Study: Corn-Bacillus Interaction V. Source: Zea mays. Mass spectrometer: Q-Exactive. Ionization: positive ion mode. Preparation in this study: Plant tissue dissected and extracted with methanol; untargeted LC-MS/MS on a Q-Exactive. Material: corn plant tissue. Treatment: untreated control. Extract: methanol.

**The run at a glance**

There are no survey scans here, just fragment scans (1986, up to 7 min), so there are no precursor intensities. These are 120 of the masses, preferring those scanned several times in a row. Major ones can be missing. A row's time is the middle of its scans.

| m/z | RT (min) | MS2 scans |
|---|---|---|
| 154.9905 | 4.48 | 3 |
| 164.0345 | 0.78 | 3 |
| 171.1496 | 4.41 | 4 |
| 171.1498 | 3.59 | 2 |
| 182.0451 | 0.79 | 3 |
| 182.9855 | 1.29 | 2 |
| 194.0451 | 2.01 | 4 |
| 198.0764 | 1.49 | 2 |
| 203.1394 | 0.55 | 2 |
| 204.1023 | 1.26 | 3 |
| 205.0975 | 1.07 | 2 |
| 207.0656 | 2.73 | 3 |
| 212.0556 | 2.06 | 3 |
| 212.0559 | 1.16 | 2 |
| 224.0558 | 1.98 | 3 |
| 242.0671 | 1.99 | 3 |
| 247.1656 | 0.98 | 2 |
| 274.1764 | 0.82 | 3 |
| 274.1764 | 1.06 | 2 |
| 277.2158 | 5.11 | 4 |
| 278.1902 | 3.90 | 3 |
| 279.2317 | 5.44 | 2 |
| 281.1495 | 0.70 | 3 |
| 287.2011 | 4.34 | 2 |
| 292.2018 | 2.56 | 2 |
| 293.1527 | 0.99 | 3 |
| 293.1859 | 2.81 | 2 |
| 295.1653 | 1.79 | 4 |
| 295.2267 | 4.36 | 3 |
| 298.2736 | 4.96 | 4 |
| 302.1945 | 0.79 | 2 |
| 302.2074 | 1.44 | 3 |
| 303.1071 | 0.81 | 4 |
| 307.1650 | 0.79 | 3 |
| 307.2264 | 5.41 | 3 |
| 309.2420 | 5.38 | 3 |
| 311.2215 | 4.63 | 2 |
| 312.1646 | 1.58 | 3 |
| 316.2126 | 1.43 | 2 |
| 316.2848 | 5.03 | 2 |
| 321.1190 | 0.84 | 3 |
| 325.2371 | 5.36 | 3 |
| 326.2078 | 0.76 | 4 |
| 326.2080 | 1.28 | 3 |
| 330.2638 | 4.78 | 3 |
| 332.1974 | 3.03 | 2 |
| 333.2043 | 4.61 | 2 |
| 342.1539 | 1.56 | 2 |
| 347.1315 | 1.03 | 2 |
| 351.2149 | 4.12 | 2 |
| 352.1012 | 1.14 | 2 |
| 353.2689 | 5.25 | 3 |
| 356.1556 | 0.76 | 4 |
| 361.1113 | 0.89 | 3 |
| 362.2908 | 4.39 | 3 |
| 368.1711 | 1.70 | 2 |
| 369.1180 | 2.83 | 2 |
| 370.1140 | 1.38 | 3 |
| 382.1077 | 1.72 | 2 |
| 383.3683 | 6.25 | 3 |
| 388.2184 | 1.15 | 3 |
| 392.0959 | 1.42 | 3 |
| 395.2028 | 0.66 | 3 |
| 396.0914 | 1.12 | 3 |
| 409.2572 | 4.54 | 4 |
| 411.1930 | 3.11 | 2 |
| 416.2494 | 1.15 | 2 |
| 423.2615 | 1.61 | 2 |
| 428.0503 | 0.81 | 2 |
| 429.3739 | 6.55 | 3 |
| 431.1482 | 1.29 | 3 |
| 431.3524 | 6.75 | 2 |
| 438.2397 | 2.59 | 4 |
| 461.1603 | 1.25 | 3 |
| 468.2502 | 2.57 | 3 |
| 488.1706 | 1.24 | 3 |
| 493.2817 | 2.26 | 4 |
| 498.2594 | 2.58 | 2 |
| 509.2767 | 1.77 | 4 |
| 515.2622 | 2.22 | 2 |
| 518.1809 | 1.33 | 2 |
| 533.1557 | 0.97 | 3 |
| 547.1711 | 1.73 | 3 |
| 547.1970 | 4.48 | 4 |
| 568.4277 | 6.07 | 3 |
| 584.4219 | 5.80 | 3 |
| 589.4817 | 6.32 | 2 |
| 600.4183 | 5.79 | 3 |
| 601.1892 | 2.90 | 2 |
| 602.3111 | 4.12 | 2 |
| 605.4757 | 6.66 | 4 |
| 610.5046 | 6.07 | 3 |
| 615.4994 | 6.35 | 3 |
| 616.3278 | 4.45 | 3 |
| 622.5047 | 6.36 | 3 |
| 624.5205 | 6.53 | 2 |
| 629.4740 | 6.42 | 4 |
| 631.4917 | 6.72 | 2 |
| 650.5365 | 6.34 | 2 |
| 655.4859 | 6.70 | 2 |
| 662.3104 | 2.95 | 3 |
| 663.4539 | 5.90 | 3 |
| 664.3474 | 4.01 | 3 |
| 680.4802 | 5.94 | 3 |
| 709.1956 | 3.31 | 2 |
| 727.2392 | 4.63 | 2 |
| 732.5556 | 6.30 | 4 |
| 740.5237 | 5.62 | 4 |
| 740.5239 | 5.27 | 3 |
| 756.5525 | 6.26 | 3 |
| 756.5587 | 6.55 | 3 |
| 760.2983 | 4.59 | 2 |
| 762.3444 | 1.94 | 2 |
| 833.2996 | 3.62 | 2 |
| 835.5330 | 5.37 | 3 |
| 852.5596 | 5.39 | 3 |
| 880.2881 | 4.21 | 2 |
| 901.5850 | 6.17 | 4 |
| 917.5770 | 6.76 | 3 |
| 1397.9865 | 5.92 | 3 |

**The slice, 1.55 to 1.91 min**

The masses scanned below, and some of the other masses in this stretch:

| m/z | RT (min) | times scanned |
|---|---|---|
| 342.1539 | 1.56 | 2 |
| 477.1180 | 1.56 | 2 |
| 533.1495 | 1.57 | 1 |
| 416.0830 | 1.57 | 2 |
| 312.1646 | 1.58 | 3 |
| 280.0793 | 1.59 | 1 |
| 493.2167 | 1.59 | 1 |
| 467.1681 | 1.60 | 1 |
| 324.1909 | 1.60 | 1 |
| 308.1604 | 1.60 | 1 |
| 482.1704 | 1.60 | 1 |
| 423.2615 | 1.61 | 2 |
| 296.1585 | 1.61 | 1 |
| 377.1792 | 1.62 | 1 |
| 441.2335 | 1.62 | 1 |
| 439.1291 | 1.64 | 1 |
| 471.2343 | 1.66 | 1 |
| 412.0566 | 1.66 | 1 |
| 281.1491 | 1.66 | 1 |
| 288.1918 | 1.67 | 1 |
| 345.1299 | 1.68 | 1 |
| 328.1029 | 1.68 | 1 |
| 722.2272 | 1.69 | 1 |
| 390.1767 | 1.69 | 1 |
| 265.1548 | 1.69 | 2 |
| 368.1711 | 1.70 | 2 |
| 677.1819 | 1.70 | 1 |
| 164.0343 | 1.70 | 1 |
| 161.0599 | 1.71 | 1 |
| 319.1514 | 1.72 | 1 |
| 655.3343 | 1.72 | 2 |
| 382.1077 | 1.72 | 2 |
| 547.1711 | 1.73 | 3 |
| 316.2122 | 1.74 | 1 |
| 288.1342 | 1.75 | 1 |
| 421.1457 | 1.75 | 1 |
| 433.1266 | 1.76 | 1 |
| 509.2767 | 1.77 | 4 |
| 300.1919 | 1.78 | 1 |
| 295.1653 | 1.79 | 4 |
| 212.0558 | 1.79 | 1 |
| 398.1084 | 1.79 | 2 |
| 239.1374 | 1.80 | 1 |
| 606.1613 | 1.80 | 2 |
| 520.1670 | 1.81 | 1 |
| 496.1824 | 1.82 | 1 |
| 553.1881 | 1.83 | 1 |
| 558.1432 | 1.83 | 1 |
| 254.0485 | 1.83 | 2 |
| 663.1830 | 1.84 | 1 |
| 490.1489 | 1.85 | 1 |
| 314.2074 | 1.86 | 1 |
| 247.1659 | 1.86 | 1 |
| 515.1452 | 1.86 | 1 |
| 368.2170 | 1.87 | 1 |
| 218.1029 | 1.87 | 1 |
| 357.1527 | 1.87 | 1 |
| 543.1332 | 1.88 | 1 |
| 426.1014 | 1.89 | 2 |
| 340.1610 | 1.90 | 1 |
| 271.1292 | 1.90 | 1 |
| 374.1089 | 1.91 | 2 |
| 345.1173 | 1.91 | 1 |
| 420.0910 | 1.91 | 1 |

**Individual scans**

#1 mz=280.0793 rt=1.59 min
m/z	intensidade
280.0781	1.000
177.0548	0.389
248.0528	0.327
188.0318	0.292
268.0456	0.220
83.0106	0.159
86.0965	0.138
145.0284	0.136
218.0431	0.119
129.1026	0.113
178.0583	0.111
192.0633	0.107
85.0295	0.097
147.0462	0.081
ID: Tentative composition C11H15NNaO6+. This scan alone may not settle the call.
Peak assignments: m/z 83.0106 C2H4NaO2+ | m/z 85.0295 C4H5O2+ | m/z 86.0965 C5H12N+ | m/z 145.0284 C9H5O2+ | m/z 177.0548 C10H9O3+ | m/z 188.0318 C8H7NNaO3+ | m/z 192.0633 C8H11NNaO3+ | m/z 218.0431 C9H9NNaO4+ | m/z 248.0528 C10H11NNaO5+ | m/z 280.0781 C11H15NNaO6+ precursor

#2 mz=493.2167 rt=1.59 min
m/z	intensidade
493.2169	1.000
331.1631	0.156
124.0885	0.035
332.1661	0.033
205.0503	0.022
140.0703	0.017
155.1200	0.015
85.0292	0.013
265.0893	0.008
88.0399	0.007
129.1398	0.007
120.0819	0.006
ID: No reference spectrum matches. No confident formula. Losses from the precursor: C6H10O5 to 331.1631. Fragments with one fitting formula: 85.0292 C4H5O2+.

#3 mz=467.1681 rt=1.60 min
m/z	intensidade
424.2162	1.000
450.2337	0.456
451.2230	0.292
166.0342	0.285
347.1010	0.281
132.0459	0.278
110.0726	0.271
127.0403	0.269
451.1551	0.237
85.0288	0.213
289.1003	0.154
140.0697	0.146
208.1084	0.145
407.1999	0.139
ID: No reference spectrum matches. No confident formula. Fragments with one fitting formula: 85.0288 C4H5O2+.

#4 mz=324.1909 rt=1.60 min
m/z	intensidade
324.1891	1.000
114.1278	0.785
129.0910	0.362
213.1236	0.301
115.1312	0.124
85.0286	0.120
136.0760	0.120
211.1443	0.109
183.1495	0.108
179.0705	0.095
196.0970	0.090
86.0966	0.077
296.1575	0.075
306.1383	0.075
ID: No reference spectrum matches. No confident formula. Fragments with one fitting formula: 136.0760 C8H10NO+, 114.1278 C7H16N+, 86.0966 C5H12N+, 85.0286 C4H5O2+. Often a marker: 136.0760 (tyrosine immonium); isomers are possible.

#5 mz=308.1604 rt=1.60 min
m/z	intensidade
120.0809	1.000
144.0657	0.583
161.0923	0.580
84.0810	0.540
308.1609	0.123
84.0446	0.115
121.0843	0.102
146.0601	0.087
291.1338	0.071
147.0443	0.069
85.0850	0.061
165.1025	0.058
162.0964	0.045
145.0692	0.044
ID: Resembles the [M+H]+ spectrum of Phe-Gln (NC(=O)CCC(NC(=O)C(N)Cc1ccccc1)C(=O)O, m/z 294.1448); the precursor differs by +CH2. That gives C15H21N3O4 ([M+H]+). The link is tentative.
Peak assignments: m/z 84.0446 C4H6NO+ | m/z 84.0810 C5H10N+ | m/z 120.0809 C8H10N+ | m/z 144.0657 C6H10NO3+ | m/z 161.0923 C6H13N2O3+ | m/z 165.1025 C9H13N2O+ | m/z 291.1338 C15H19N2O4+ | m/z 308.1609 C15H22N3O4+ precursor

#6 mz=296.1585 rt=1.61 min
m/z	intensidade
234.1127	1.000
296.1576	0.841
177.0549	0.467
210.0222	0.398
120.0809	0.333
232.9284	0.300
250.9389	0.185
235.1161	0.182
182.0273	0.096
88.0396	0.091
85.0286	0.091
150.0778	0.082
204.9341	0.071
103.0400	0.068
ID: Tentative composition C12H23N3NaO4+. Another ion of the same compound would help confirm this. Some main peaks are unassigned, so the spectrum may be mixed.

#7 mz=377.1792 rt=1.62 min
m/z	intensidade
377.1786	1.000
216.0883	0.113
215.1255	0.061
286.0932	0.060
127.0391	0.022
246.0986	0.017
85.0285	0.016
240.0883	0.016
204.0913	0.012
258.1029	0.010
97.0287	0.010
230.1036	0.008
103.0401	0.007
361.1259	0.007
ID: Tentative composition C15H30NaO9+. This scan alone may not settle the call.

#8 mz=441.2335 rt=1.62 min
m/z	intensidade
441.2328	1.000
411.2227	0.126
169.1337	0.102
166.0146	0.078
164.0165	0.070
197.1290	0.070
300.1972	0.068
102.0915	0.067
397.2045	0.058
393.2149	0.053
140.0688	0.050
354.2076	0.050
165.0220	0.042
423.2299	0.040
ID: Tentative composition C18H34N4NaO7+. Another ion of the same compound would help confirm this.
Peak assignments: m/z 102.0915 C5H12NO+ | m/z 140.0688 C5H11NNaO2+ | m/z 164.0165 C2H7NNaO6+ | m/z 169.1337 C9H17N2O+ | m/z 197.1290 C10H17N2O2+ | m/z 397.2045 C16H30N4NaO6+ | m/z 411.2227 C17H32N4NaO6+ | m/z 441.2328 C18H34N4NaO7+ precursor

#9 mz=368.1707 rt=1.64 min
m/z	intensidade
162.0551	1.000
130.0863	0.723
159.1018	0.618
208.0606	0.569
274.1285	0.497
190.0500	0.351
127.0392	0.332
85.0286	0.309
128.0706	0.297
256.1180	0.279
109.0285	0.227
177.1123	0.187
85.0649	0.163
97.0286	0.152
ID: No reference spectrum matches. Formula candidates: C18H26NO7+ 0.82. If C18H26NO7+: fragment formulas: 274.1285 C12H20NO6+, 256.1180 C12H18NO5+, 208.0606 C10H10NO4+, 190.0500 C10H8NO3+, 177.1123 C8H17O4+, 162.0551 C9H8NO2+, 159.1018 C8H15O3+, 127.0392 C6H7O3+, 109.0285 C6H5O2+, 97.0286 C5H5O2+, 85.0649 C5H9O+, 85.0286 C4H5O2+.

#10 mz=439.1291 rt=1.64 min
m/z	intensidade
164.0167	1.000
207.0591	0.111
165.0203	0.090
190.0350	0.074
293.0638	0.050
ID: Ion C18H23N4O7S+, likely [M+H]+ of C18H22N4O7S; structure open. Class: Carboxylic acids and derivatives.
Peak assignments: m/z 164.0167 C8H6NOS+ | m/z 190.0350 C6H8NO6+ | m/z 207.0591 C10H11N2OS+

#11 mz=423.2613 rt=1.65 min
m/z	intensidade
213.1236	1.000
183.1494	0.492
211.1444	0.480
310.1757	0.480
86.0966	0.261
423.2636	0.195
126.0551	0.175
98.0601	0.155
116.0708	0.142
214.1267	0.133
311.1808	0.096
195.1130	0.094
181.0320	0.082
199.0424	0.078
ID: Ion C21H35N4O5+, likely [M+H]+ of C21H34N4O5; structure open.
Possible structures for C21H34N4O5 [M+H]+ (probability): CC(C)CC(N)C(=O)N1CCCC1C(=O)N1CCCC1C(=O)N1CCCC1C(=O)O (in silico) (0.12) | CCC(C)C(N)C(=O)N1CCCC1C(=O)N1CCCC1C(=O)N1CCCC1C(=O)O (in silico) (0.09) | other (0.79)
Peak assignments: m/z 86.0966 C5H12N+ | m/z 98.0601 C5H8NO+ | m/z 116.0708 C5H10NO2+ | m/z 126.0551 C6H8NO2+ | m/z 183.1494 C10H19N2O+ | m/z 195.1130 C10H15N2O2+ | m/z 211.1444 C11H19N2O2+ | m/z 213.1236 C10H17N2O3+ | m/z 310.1757 C15H24N3O4+ | m/z 423.2636 C21H35N4O5+ precursor

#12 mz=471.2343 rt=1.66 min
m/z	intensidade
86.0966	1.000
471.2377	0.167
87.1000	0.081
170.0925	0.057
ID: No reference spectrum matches. No confident formula. Fragments with one fitting formula: 170.0925 C7H12N3O2+, 86.0966 C5H12N+. Often a marker: 86.0966 (leucine or isoleucine immonium); isomers are possible.

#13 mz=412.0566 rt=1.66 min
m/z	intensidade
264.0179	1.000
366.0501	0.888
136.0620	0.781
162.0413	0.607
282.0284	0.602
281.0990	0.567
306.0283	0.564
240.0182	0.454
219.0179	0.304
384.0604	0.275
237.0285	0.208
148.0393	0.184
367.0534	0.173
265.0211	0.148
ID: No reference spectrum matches. No confident formula. Losses from the precursor: CO to 384.0604, CH2O2 to 366.0501.

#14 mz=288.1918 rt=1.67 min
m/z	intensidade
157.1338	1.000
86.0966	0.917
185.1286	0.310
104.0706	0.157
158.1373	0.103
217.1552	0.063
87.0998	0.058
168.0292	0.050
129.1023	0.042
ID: Ion C13H26N3O4+, likely [M+H]+ of C13H25N3O4; structure open. Class: Polypeptides.
Peak assignments: m/z 86.0966 C5H12N+ | m/z 104.0706 C4H10NO2+ | m/z 129.1023 C6H13N2O+ | m/z 157.1338 C8H17N2O+ | m/z 185.1286 C9H17N2O2+ | m/z 217.1552 C10H21N2O3+

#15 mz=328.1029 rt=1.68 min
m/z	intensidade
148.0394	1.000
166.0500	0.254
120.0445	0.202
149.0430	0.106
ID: Ion C14H18NO8+, likely [M+H]+ of C14H17NO8; structure open.
Possible structures for C14H17NO8 [M+H]+ (probability): HBOA + O-Hex, O=C1Nc2ccccc2OC1OC1OC(CO)C(O)C(O)C1O (0.37) | O=C1Oc2ccccc2NC1OC1OC(CO)C(O)C(O)C1O (0.11) | other (0.52)
Peak assignments: m/z 120.0445 C7H6NO+ | m/z 148.0394 C8H6NO2+ | m/z 166.0500 C8H8NO3+

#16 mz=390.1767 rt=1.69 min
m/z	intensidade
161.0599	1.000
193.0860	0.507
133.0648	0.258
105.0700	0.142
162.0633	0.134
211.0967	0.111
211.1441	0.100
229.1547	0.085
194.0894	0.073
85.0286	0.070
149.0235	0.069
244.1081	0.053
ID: [M+NH4]+ of Syringin (C17H24O9); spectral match. COc1cc(C=CCO)cc(OC)c1OC1OC(CO)C(O)C(O)C1O Isomers are not excluded. Compound class: Organic oxygen compounds > Organooxygen compounds.
Peak assignments: m/z 85.0286 C4H5O2+ | m/z 105.0700 C8H9+ | m/z 133.0648 C9H9O+ | m/z 161.0599 C10H9O2+ | m/z 193.0860 C11H13O3+ | m/z 211.0967 C11H15O4+

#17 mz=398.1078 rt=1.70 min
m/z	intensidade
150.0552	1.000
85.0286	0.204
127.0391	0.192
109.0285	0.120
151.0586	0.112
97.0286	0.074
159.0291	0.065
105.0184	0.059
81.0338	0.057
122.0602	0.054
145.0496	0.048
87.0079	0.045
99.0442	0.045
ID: Ion C17H20NO10+, likely [M+H]+ of C17H19NO10; structure open.
Peak assignments: m/z 81.0338 C5H5O+ | m/z 85.0286 C4H5O2+ | m/z 87.0079 C3H3O3+ | m/z 97.0286 C5H5O2+ | m/z 99.0442 C5H7O2+ | m/z 105.0184 C3H5O4+ | m/z 109.0285 C6H5O2+ | m/z 122.0602 C7H8NO+ | m/z 127.0391 C6H7O3+ | m/z 145.0496 C6H9O4+ | m/z 150.0552 C8H8NO2+ | m/z 159.0291 C6H7O5+

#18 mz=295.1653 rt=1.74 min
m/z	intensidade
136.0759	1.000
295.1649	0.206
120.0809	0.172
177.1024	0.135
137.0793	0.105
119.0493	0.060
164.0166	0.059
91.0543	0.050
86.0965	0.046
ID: [M+H]+, C15H22N2O4, c1cc(CC(N)C(=O)NC(CC(C)C)C(=O)O)ccc1O, H-Tyr-Leu-OH [level 2] Alternative with the same formula: H-Tyr-Ile-OH (CCC(C)C(NC(=O)C(N)Cc1ccc(O)cc1)C(=O)O). Class: Carboxylic acids and derivatives.
Peak assignments: m/z 86.0965 C5H12N+ | m/z 91.0543 C7H7+ | m/z 119.0493 C8H7O+ | m/z 120.0809 C8H10N+ | m/z 136.0759 C8H10NO+ | m/z 177.1024 C10H13N2O+ | m/z 295.1649 C15H23N2O4+ precursor

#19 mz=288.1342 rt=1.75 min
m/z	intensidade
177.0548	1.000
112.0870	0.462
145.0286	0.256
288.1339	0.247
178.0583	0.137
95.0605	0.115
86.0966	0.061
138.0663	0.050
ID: The ion is C15H18N3O3+.
Peak assignments: m/z 86.0966 C5H12N+ | m/z 95.0605 C5H7N2+ | m/z 112.0870 C5H10N3+ | m/z 138.0663 C6H8N3O+ | m/z 145.0286 C9H5O2+ | m/z 177.0548 C10H9O3+ | m/z 288.1339 C15H18N3O3+ precursor

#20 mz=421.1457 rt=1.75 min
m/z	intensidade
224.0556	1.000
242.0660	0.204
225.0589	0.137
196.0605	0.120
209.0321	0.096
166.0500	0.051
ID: Ion C16H25N2O11+, likely [M+NH4]+ of C16H21NO11; structure open.
Peak assignments: m/z 166.0500 C8H8NO3+ | m/z 196.0605 C9H10NO4+ | m/z 224.0556 C10H10NO5+ | m/z 242.0660 C10H12NO6+

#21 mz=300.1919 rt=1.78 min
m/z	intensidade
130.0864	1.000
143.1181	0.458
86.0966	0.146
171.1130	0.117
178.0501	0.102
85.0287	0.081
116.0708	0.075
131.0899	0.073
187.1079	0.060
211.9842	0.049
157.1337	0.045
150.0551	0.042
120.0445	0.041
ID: Ion C14H26N3O4+, likely [M+H]+ of C14H25N3O4; structure open.
Peak assignments: m/z 85.0287 C4H5O2+ | m/z 86.0966 C5H12N+ | m/z 116.0708 C5H10NO2+ | m/z 120.0445 C7H6NO+ | m/z 130.0864 C6H12NO2+ | m/z 143.1181 C7H15N2O+ | m/z 150.0551 C8H8NO2+ | m/z 157.1337 C8H17N2O+ | m/z 171.1130 C8H15N2O2+ | m/z 187.1079 C8H15N2O3+

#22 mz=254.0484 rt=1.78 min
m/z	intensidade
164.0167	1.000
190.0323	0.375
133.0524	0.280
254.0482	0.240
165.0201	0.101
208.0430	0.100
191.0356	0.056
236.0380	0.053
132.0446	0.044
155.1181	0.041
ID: Ion C11H12NO4S+, likely [M+H]+ of C11H11NO4S; structure open. Class: Indoles and derivatives.
Peak assignments: m/z 132.0446 C8H6NO+ | m/z 133.0524 C8H7NO+• | m/z 164.0167 C8H6NOS+ | m/z 190.0323 C10H8NOS+ | m/z 208.0430 C10H10NO2S+ | m/z 236.0380 C11H10NO3S+ | m/z 254.0482 C11H12NO4S+ precursor

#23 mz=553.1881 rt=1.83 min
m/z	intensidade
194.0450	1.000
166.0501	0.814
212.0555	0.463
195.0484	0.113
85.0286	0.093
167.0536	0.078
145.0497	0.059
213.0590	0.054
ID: Tentatively DIBOA dihexose, COc1ccc2c(c1)OC(OC1OC(CO)C(O)C(OC3OC(CO)C(O)C(O)C3O)C1O)C(=O)N2O or a related isomer (C21H29NO15, [M+NH4]+). Class: Benzoxazines.
Possible structures for C21H29NO15 [M+NH4]+ (probability): DIBOA dihexose, COc1ccc2c(c1)OC(OC1OC(CO)C(O)C(OC3OC(CO)C(O)C(O)C3O)C1O)C(=O)N2O (0.26) | COc1ccc2c(c1)OC(OC1OC(CO)C(O)C(O)C1O)C(=O)N2OC1OC(CO)C(O)C(O)C1O (0.13) | COc1ccc2c(c1)OC(OC1OC(COC3OC(CO)C(O)C(O)C3O)C(O)C(O)C1O)C(=O)N2O (in silico) (0.05) | COc1ccc2c(c1)OC(OC1OC(CO)C(OC3OC(CO)C(O)C(O)C3O)C(O)C1O)C(=O)N2O (in silico) (0.03) | DIMBOA + O-Hex-Hex, COc1ccc2c(c1)OC(OC1OC(CO)C(O)C(O)C1OC1OC(CO)C(O)C(O)C1O)C(=O)N2O (in silico) (0.03) | other (0.50)
Peak assignments: m/z 85.0286 C4H5O2+ | m/z 145.0497 C6H9O4+ | m/z 166.0501 C8H8NO3+ | m/z 194.0450 C9H8NO4+ | m/z 212.0555 C9H10NO5+

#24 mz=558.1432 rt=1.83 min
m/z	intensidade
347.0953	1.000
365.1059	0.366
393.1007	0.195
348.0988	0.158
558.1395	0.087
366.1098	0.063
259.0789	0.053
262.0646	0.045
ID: Comes out with scan 23, and together they fit one molecule, C21H29NO15, as [M+NH4]+ there and [M+Na]+ here. The ion is then C21H29NNaO15+.
Possible structures for C21H29NO15 [M+Na]+ (probability): COc1ccc2c(c1)OC(OC1OC(COC3OC(CO)C(O)C(O)C3O)C(O)C(O)C1O)C(=O)N2O (in silico) (0.07) | COc1ccc2c(c1)OC(OC1OC(CO)C(OC3OC(CO)C(O)C(O)C3O)C(O)C1O)C(=O)N2O (in silico) (0.05) | other (0.88)
Peak assignments: m/z 259.0789 C9H16NaO7+ | m/z 347.0953 C12H20NaO10+ | m/z 365.1059 C12H22NaO11+ | m/z 393.1007 C13H22NaO12+ | m/z 558.1395 C21H29NNaO15+ precursor

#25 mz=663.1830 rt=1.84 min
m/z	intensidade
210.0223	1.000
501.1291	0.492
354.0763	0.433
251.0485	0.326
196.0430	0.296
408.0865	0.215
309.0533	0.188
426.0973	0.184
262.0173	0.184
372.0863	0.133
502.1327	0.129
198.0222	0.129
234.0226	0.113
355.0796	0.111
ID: Tentative composition C25H35N4O15S+.
Peak assignments: m/z 196.0430 C9H10NO2S+ | m/z 198.0222 C8H8NO3S+ | m/z 210.0223 C9H8NO3S+ | m/z 234.0226 C11H8NO3S+ | m/z 262.0173 C12H8NO4S+ | m/z 408.0865 C17H18N3O7S+ | m/z 501.1291 C19H25N4O10S+

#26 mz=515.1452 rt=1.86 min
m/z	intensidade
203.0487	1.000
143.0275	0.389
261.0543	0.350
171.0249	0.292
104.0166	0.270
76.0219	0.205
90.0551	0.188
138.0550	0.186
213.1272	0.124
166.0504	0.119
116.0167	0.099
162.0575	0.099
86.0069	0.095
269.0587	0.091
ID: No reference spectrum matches. Formula candidates: C20H27N4O10S+ 0.09. Fragments with one fitting formula: 90.0551 C3H8NO2+.

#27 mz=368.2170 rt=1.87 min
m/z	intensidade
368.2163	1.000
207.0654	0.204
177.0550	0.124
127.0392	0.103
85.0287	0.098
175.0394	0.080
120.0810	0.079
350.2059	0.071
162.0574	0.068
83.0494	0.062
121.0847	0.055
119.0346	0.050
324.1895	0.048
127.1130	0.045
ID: Tentative composition C16H31N3NaO5+. Another ion of the same compound would help confirm this.
Peak assignments: m/z 83.0494 C5H7O+ | m/z 85.0287 C4H5O2+ | m/z 119.0346 C4H7O4+ | m/z 120.0810 C8H10N+ | m/z 127.0392 C6H7O3+ | m/z 175.0394 C10H7O3+ | m/z 177.0550 C10H9O3+ | m/z 324.1895 C14H27N3NaO4+ | m/z 350.2059 C16H29N3NaO4+ | m/z 368.2163 C16H31N3NaO5+ precursor

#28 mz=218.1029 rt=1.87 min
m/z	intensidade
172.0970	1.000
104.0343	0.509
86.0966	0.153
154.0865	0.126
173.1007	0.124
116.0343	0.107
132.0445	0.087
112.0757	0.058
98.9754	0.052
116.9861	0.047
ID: Ion C9H16NO5+, likely [M+H]+ of C9H15NO5; structure open. Class: Carboxylic acids and derivatives.
Peak assignments: m/z 86.0966 C5H12N+ | m/z 104.0343 C3H6NO3+ | m/z 112.0757 C6H10NO+ | m/z 116.0343 C4H6NO3+ | m/z 132.0445 C8H6NO+ | m/z 154.0865 C8H12NO2+ | m/z 172.0970 C8H14NO3+

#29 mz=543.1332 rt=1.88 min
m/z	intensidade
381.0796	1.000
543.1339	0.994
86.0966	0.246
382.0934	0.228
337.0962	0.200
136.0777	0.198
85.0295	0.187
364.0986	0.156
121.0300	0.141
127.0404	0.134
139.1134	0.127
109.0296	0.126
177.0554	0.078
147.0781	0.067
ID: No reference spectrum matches. No confident formula. Losses from the precursor: C6H10O5 to 381.0796. Fragments with one fitting formula: 86.0966 C5H12N+. Often a marker: 86.0966 (leucine or isoleucine immonium); isomers are possible.

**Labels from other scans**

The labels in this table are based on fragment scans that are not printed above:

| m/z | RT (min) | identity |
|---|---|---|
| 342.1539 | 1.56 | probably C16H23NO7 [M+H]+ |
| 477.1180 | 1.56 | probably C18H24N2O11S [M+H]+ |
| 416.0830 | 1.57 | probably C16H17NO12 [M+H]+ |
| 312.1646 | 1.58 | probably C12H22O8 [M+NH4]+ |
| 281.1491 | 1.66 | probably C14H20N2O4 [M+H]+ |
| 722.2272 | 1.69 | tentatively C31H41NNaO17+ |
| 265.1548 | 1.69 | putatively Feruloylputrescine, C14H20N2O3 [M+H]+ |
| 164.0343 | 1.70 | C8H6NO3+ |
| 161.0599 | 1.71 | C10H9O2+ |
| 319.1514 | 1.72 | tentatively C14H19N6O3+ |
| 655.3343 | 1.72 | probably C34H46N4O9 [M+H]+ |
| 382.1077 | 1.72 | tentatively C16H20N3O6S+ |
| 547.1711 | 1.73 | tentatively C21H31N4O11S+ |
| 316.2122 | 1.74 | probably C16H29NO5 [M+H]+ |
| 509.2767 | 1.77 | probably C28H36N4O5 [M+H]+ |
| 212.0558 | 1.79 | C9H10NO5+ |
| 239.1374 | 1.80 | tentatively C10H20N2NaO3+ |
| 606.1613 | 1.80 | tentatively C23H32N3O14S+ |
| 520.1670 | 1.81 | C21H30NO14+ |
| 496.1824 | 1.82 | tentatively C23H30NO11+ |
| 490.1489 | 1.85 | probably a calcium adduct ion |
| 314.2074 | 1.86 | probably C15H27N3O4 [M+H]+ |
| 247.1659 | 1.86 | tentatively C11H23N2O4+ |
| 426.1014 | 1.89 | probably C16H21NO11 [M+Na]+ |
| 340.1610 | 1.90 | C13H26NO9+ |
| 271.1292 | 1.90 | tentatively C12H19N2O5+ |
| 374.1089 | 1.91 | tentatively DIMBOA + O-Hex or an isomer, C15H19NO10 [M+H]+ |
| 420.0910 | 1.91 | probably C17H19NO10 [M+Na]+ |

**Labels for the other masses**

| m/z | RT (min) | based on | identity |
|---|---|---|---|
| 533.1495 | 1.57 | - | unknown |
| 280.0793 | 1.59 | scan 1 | tentatively C11H15NNaO6+ |
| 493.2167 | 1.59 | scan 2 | unknown |
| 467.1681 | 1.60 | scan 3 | unknown |
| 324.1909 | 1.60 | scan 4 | unknown |
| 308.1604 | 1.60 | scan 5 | probably C15H21N3O4 [M+H]+ |
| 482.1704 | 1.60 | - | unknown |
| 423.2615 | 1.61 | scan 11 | probably C21H34N4O5 [M+H]+ |
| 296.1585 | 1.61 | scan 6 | tentatively C12H23N3NaO4+ (the spectrum may be mixed) |
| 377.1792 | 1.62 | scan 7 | tentatively C15H30NaO9+ |
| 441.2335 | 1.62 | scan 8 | tentatively C18H34N4NaO7+ |
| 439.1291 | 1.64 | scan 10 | probably C18H22N4O7S [M+H]+ |
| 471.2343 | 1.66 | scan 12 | unknown |
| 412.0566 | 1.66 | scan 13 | unknown |
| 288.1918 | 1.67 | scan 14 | probably C13H25N3O4 [M+H]+ |
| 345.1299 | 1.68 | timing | probably [M+NH4]+ of the molecule that gives 328.1029 (C14H17NO8) |
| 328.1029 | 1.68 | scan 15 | probably C14H17NO8 [M+H]+ |
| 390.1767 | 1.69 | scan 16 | putatively Syringin or an isomer, C17H24O9 [M+NH4]+ |
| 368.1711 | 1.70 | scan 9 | unknown |
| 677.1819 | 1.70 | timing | probably [2M+Na]+ of the molecule that gives 328.1029 (C14H17NO8) |
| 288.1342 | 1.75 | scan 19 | C15H18N3O3+ |
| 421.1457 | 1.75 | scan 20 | probably C16H21NO11 [M+NH4]+ |
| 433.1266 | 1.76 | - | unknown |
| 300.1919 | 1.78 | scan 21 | probably C14H25N3O4 [M+H]+ |
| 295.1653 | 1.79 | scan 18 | putatively H-Tyr-Leu-OH or an isomer, C15H22N2O4 [M+H]+ |
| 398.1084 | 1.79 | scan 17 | probably C17H19NO10 [M+H]+ |
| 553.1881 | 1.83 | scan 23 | tentatively DIBOA dihexose or an isomer, C21H29NO15 [M+NH4]+ |
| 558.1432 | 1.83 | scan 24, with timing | probably [M+Na]+ of the molecule that gives 553.1881 (tentatively DIBOA dihexose or an isomer) |
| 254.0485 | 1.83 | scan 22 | probably C11H11NO4S [M+H]+ |
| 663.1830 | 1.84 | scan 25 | tentatively C25H35N4O15S+ |
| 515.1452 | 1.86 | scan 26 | unknown |
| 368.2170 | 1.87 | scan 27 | tentatively C16H31N3NaO5+ |
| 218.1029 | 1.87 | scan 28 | probably C9H15NO5 [M+H]+ |
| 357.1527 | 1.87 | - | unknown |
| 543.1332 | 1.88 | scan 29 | unknown |
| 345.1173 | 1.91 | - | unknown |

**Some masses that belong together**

- At 1.68 min, 3 masses probably come from one molecule, C14H17NO8: 328.1029 [M+H]+, 345.1299 [M+NH4]+ and 677.1819 [2M+Na]+.
- At 1.83 min, 2 masses probably come from one molecule, tentatively DIBOA dihexose or an isomer (C21H29NO15): 553.1881 [M+NH4]+ and 558.1432 [M+Na]+.